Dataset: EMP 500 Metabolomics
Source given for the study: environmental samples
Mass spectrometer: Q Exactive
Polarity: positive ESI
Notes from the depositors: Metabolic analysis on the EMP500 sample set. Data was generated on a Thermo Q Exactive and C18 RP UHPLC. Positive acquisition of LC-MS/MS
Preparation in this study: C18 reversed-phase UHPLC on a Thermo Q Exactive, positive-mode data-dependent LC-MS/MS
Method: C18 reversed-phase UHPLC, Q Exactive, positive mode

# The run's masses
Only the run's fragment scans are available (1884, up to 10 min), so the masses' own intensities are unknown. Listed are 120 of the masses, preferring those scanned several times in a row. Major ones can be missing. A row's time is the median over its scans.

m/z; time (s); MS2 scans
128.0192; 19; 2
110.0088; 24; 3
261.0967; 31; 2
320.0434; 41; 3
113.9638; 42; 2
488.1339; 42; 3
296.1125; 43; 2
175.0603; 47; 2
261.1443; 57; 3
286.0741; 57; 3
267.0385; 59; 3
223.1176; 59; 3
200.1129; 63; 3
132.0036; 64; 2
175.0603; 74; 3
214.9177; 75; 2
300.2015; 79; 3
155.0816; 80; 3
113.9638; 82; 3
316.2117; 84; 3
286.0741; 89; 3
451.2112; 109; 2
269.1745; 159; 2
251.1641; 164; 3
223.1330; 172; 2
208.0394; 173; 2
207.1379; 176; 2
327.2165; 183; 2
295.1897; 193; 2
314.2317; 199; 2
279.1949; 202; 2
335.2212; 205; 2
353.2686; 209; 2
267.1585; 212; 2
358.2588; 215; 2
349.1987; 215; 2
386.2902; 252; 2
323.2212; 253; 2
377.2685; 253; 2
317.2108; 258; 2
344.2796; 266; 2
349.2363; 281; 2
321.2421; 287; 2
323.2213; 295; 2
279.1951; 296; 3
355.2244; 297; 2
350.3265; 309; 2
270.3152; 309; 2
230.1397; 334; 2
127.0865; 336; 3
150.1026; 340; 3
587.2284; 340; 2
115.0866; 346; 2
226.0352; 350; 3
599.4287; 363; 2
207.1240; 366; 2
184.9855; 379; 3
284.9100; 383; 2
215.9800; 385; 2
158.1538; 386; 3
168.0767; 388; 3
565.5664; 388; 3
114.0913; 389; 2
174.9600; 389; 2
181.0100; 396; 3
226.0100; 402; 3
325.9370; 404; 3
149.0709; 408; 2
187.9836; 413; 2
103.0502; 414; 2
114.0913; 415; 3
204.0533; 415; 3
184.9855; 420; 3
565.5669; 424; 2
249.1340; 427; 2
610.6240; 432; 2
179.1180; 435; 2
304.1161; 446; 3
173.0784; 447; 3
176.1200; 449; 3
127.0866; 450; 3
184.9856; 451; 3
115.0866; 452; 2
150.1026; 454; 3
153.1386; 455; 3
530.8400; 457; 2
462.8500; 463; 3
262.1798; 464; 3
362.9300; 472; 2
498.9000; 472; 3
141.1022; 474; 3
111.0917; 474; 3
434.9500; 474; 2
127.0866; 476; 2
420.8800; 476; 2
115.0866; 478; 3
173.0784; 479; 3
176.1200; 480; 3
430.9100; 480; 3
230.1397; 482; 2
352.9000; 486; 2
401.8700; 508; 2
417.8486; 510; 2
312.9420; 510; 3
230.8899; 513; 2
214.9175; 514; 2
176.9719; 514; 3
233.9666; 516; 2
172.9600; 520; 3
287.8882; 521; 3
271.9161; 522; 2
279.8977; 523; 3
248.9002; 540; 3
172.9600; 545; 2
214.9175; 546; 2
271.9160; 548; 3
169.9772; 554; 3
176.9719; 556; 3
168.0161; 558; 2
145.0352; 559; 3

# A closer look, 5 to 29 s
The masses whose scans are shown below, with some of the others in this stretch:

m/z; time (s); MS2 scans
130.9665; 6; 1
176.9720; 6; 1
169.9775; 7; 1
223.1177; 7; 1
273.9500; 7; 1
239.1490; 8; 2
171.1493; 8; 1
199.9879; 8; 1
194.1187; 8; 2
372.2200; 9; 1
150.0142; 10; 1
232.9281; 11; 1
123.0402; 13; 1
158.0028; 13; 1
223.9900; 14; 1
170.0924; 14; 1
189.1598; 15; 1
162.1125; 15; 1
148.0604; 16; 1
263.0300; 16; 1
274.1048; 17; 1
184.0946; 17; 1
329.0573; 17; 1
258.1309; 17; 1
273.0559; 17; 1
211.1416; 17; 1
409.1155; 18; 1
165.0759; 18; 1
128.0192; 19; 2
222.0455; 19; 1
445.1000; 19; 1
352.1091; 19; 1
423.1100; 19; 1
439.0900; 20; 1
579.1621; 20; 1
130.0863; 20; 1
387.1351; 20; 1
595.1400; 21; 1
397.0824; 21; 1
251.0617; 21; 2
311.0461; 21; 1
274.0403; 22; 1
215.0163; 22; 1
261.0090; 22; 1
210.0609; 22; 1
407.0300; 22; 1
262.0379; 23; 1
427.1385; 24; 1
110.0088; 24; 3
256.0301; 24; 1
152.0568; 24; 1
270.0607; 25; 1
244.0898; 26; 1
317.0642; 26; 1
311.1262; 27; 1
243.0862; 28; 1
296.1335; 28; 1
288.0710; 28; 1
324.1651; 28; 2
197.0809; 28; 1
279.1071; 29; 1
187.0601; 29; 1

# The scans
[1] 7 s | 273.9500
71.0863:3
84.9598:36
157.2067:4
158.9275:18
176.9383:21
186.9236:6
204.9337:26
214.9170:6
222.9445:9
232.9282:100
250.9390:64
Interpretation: Reads as inorganic or metal-containing ion. Confidence 0.80.

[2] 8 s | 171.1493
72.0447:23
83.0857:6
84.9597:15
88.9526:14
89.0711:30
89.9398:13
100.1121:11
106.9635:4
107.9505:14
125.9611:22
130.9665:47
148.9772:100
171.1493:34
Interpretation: Ion formula probably C9H19N2O+. Some main peaks are unassigned, so the spectrum may be mixed.

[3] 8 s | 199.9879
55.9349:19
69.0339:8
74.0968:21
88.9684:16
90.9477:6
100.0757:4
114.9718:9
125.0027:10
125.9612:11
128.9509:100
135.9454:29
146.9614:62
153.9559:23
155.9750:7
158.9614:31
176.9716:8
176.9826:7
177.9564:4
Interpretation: Reads as inorganic or metal-containing ion. Confidence 0.80.

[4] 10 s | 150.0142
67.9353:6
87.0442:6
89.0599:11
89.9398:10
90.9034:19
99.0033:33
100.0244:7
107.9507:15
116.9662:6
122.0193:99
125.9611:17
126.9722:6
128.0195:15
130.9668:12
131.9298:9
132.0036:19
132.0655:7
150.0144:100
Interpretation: Reads as inorganic or metal-containing ion. This scan alone may not settle the call. Confidence 0.78.

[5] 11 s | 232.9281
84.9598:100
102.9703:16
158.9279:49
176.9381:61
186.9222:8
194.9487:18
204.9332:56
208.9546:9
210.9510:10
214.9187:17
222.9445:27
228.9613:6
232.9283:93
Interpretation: Reads as inorganic or metal-containing ion. Confidence 0.80.

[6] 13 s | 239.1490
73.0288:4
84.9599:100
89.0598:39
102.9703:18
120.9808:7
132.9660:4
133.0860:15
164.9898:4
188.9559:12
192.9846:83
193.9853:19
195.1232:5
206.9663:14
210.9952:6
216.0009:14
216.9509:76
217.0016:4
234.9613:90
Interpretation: Composition C10H23O6+; not identified further. Some main peaks are unassigned, so the spectrum may be mixed.

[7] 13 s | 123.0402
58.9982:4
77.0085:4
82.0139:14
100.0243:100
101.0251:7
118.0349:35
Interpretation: Probably not a sample metabolite as such: magnesium adduct ion, MgC4H7N2O+. Confidence 0.89.

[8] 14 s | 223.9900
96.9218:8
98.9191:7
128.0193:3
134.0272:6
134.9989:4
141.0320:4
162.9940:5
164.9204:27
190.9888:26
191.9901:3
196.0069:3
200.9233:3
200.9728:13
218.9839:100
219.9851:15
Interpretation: Reads as inorganic or metal-containing ion. Confidence 0.80.

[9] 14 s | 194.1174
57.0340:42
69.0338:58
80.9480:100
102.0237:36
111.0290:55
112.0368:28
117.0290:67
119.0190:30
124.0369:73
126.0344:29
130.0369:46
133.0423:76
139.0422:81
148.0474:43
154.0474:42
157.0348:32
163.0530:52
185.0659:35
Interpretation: Ion formula probably C11H16NO2+. Some main peaks are unassigned, so the spectrum may be mixed.

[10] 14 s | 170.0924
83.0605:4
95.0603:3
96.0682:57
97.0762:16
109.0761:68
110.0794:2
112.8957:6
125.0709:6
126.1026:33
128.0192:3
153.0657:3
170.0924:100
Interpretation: [M+H]+ of 3-methylhistidine (C7H11N3O2); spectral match. c1ncn(C)c1CC(N)C(=O)O Could also be 1-Methyl-L-histidine (Cn1cnc(CC(N)C(=O)O)c1). (Organic acids and derivatives / Carboxylic acids and derivatives).
Peak formulas, by exact mass: 170.0924 = C7H12N3O2+ precursor; 153.0657 = C7H9N2O2+ (NH3 lost); 126.1026 = C6H12N3+ (CO2 lost); 125.0709 = C6H9N2O+ (CH3NO lost); 109.0761 = C6H9N2+ (CH3NO2 lost); 97.0762 = C5H9N2+ (C2H3NO2 lost); 95.0603 = C5H7N2+ (C2H5NO2 lost); 83.0605 = C4H7N2+ (C3H5NO2 lost)

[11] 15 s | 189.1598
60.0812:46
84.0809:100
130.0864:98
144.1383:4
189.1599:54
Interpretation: C9H20N2O2, seen as [M+H]+. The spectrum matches Nepsilon,nepsilon,nepsilon-trimethyllysine, C[N+](C)(C)CCCCC(N)C(=O)[O-] (MSI level 2). Class: Carboxylic acids and derivatives.
Peak formulas, by exact mass: 189.1599 = C9H21N2O2+ precursor; 144.1383 = C8H18NO+ (CH3NO lost); 130.0864 = C6H12NO2+ (C3H9N lost); 84.0809 = C5H10N+; 60.0812 = C3H10N+ protonated trimethylamine

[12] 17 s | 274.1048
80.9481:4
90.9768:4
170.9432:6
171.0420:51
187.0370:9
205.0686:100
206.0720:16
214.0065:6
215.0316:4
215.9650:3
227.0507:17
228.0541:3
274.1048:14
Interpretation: Ion formula probably C13H17NNaO4+.

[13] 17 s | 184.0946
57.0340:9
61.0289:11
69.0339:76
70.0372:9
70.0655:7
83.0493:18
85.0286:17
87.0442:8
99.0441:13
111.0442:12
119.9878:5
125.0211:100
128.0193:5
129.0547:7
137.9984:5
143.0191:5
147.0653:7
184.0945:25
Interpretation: Tentatively Carnitine, C[N+](C)(C)CC(O)CC(=O)O (C7H15NO3, [M+Na]+). This scan alone may not settle the call. Confidence 0.60.
Candidates for C7H16NO3 [M+Na]+, with the chance of each: Carnitine, C[N+](C)(C)CC(O)CC(=O)O: 60%; something else: 40%
Peak formulas, by exact mass: 184.0945 = C7H15NNaO3+ precursor; 129.0547 = C6H9O3+; 125.0211 = C4H6NaO3+ (C3H9N lost); 111.0442 = C6H7O2+; 99.0441 = C5H7O2+; 87.0442 = C4H7O2+ (C3H8NNaO lost); 85.0286 = C4H5O2+; 83.0493 = C5H7O+; 70.0655 = C4H8N+; 69.0339 = C4H5O+; 61.0289 = C2H5O2+; 57.0340 = C3H5O+

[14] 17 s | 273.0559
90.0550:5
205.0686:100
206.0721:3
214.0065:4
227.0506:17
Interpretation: Mass differences fit CH2O2 to 227.0506. Low-mass fragments fit 90.0550 C3H8NO2+. No formula scored well. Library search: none.

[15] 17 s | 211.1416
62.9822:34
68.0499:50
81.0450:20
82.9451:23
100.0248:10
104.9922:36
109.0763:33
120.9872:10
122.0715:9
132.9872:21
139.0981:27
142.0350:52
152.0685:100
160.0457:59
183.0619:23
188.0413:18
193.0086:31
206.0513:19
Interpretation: Comes out with scan 11, and the two masses fit one molecule, C9H20N2O2, as [M+H]+ there and [M+Na]+ here. That would make the ion C9H20N2NaO2+.

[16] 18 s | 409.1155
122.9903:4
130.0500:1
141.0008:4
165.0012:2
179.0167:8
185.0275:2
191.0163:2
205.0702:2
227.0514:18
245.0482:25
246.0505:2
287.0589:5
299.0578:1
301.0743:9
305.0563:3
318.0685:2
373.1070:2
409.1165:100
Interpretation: Low-mass fragments fit 130.0500 C5H8NO3+. No formula scored well. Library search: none.

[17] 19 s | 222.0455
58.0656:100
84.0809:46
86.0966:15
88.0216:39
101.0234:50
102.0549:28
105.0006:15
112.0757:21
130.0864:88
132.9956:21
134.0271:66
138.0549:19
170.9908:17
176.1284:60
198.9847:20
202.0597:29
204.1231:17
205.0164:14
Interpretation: Low-mass fragments fit 58.0656 C3H8N+. No formula scored well. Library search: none.

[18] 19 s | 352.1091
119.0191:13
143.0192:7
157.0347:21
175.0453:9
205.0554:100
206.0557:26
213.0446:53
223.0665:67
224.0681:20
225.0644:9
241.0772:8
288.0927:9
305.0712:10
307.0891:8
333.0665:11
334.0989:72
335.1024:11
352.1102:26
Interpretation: Mass differences fit H2O to 334.0989, C5H7NO3 to 223.0665. No formula scored well. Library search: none.

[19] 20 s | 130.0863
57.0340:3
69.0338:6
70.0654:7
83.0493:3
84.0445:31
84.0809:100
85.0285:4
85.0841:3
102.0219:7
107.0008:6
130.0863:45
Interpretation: Tentatively Pipecolic acid, O=C(O)C1CCCCN1 (C6H11NO2, [M+H]+). Confidence 0.59. Class: Carboxylic acids and derivatives.
Candidates for C6H11NO2 [M+H]+, with the chance of each: Pipecolic acid, O=C(O)C1CCCCN1: 59%; something else: 41%
Peak formulas, by exact mass: 130.0863 = C6H12NO2+ precursor; 85.0285 = C4H5O2+ (C2H7N lost); 84.0809 = C5H10N+ (CH2O2 lost); 84.0445 = C4H6NO+ (C2H6O lost); 70.0654 = C4H8N+ (C2H4O2 lost); 69.0338 = C4H5O+ (C2H7NO lost)

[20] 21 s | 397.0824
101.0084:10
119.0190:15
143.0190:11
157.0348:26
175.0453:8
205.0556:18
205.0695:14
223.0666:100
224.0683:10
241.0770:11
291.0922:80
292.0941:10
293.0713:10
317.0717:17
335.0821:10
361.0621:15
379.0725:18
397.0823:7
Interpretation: Mass differences fit H2O to 379.0725, 2 H2O to 361.0621. Tentative formulas, best first: C18H16F3N2O3S+ 0.52. Top candidate: [M+H]+ of C18H15F3N2O3S. Assuming C18H16F3N2O3S+: peaks explained: 379.0725 C18H14F3N2O2S+, 361.0621 C18H12F3N2OS+, 335.0821 C17H14F3N2S+, 317.0717 C16H11F2N2O3+, 293.0713 C17H10FN2O2+, 291.0922 C18H12FN2O+. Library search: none.

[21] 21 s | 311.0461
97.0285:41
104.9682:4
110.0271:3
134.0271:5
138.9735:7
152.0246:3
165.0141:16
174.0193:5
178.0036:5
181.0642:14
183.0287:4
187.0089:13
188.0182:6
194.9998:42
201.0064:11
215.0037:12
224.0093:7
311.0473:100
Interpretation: No formula scored well. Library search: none.

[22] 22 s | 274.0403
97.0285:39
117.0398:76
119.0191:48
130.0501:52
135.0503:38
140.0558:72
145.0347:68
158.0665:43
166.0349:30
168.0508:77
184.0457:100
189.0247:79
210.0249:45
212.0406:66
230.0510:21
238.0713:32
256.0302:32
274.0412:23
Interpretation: Mass differences fit H2O to 256.0302, CO2 to 230.0510, CH2O2 + H2O to 210.0249. No formula scored well. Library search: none.

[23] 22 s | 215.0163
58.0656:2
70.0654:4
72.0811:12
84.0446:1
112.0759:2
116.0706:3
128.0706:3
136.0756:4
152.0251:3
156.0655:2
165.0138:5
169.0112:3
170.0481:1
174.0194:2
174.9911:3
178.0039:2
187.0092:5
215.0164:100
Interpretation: Mass differences fit CH2O2 to 169.0112. No formula scored well. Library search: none.

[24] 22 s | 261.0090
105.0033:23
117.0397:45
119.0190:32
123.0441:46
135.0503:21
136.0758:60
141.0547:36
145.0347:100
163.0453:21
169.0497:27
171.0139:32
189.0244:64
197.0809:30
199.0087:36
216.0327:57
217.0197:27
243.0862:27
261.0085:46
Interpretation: Mass differences fit CO2 to 217.0197. No formula scored well. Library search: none.

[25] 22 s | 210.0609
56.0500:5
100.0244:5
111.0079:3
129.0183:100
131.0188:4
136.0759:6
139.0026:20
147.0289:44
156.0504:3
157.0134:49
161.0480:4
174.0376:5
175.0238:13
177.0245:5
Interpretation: [M+NH4]+ of C6H8O7: Citric acid, O=C(O)CC(O)(CC(=O)O)C(=O)O. Confidence 0.90. Class: Carboxylic acids and derivatives.
Candidates for C6H8O7 [M+NH4]+, with the chance of each: Citric acid, O=C(O)CC(O)(CC(=O)O)C(=O)O: 90%; something else: 10%
Peak formulas, by exact mass: 175.0238 = C6H7O6+ (H2O + NH3 lost); 157.0134 = C6H5O5+ (2 H2O + NH3 lost); 147.0289 = C5H7O5+ (CH5NO2 lost); 129.0183 = C5H5O4+

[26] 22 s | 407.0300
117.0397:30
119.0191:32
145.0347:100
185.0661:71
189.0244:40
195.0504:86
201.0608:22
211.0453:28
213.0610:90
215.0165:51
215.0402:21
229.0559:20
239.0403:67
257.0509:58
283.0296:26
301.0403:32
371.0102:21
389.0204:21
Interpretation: Mass differences fit H2O to 389.0204, 2 H2O to 371.0102. No formula scored well. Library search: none.

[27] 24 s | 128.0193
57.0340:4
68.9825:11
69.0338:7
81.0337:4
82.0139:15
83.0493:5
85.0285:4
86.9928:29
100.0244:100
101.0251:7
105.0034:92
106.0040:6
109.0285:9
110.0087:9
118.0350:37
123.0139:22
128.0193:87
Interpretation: Probably not a sample metabolite as such: magnesium adduct ion, MgC3H6NO3+. Confidence 0.73.

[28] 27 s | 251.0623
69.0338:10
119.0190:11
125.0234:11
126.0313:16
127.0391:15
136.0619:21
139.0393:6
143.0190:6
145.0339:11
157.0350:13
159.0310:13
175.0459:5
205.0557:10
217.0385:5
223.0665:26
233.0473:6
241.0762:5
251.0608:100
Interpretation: Mass differences fit CO to 223.0665. Low-mass fragments fit 139.0393 C7H7O3+, 69.0338 C4H5O+. No formula scored well. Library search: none.

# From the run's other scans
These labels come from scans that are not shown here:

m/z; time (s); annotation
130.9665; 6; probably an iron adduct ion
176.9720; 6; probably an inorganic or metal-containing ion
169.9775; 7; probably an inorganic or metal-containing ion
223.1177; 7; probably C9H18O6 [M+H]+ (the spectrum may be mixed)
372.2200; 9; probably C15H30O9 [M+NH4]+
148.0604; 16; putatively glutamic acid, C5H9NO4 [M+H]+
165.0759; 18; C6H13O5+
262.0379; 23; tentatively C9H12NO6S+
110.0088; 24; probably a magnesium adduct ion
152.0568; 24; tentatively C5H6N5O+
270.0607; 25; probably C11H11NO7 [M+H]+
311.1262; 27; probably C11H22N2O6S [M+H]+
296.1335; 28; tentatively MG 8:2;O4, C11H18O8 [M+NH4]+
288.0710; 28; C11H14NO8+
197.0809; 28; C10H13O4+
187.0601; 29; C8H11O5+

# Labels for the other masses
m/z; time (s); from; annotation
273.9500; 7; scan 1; probably an inorganic or metal-containing ion
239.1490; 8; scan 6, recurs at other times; probably C10H23O6+ (the spectrum may be mixed) (perhaps background, or a peak's tail)
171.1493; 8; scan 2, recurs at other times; tentatively C9H19N2O+ (the spectrum may be mixed) (perhaps background, or a peak's tail)
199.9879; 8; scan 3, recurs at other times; probably an inorganic or metal-containing ion (perhaps background, or a peak's tail)
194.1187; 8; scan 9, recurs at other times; tentatively C11H16NO2+ (the spectrum may be mixed) (perhaps background, or a peak's tail)
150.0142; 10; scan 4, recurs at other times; probably an inorganic or metal-containing ion (perhaps background, or a peak's tail)
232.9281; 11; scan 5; probably an inorganic or metal-containing ion
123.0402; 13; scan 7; probably a magnesium adduct ion
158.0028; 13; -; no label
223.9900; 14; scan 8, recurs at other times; probably an inorganic or metal-containing ion (perhaps background, or a peak's tail)
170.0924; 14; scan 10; putatively 3-methylhistidine or an isomer, C7H11N3O2 [M+H]+
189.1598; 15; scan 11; putatively Nepsilon,nepsilon,nepsilon-trimethyllysine, C9H20N2O2 [M+H]+
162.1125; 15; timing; probably [M+H]+ of the molecule that gives 184.0946 (tentatively Carnitine)
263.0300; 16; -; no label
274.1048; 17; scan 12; tentatively C13H17NNaO4+
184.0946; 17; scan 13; tentatively Carnitine, C7H15NO3 [M+Na]+
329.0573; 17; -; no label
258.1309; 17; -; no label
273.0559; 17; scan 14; no label
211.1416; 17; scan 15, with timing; probably [M+Na]+ of the molecule that gives 189.1598 (putatively Nepsilon,nepsilon,nepsilon-trimethyllysine)
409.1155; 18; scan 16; no label
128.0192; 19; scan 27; probably a magnesium adduct ion
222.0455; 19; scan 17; no label
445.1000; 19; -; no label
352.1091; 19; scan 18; no label
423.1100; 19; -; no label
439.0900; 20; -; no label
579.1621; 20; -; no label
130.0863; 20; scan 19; tentatively Pipecolic acid, C6H11NO2 [M+H]+
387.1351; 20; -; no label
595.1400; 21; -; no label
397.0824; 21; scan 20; no label
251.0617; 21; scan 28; no label
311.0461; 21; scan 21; no label
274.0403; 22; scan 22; no label
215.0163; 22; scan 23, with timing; probably [M+Na]+ of the molecule that gives 210.0609 (Citric acid)
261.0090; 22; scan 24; no label
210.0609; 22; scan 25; Citric acid, C6H8O7 [M+NH4]+
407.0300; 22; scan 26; no label
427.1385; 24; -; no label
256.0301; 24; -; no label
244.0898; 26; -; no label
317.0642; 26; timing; probably [M+K]+ of the molecule that gives 296.1335 (tentatively MG 8:2;O4)
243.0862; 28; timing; probably [M+H-2H2O]+ of the molecule that gives 296.1335 (tentatively MG 8:2;O4)
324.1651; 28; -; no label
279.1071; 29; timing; probably [M+H]+ of the molecule that gives 296.1335 (tentatively MG 8:2;O4)

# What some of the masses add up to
- At 15 s, 2 masses probably come from one molecule, putatively Nepsilon,nepsilon,nepsilon-trimethyllysine (C9H20N2O2): 189.1598 [M+H]+ and 211.1416 [M+Na]+.
- At 17 s, 2 masses probably come from one molecule, tentatively Carnitine (C7H15NO3): 184.0946 [M+Na]+ and 162.1125 [M+H]+.
- At 22 s, 2 masses probably come from one molecule, Citric acid (C6H8O7): 210.0609 [M+NH4]+ and 215.0163 [M+Na]+.
- At 28 s, 4 masses probably come from one molecule, tentatively MG 8:2;O4 (C11H18O8): 296.1335 [M+NH4]+, 279.1071 [M+H]+, 317.0642 [M+K]+ and 243.0862 [M+H-2H2O]+.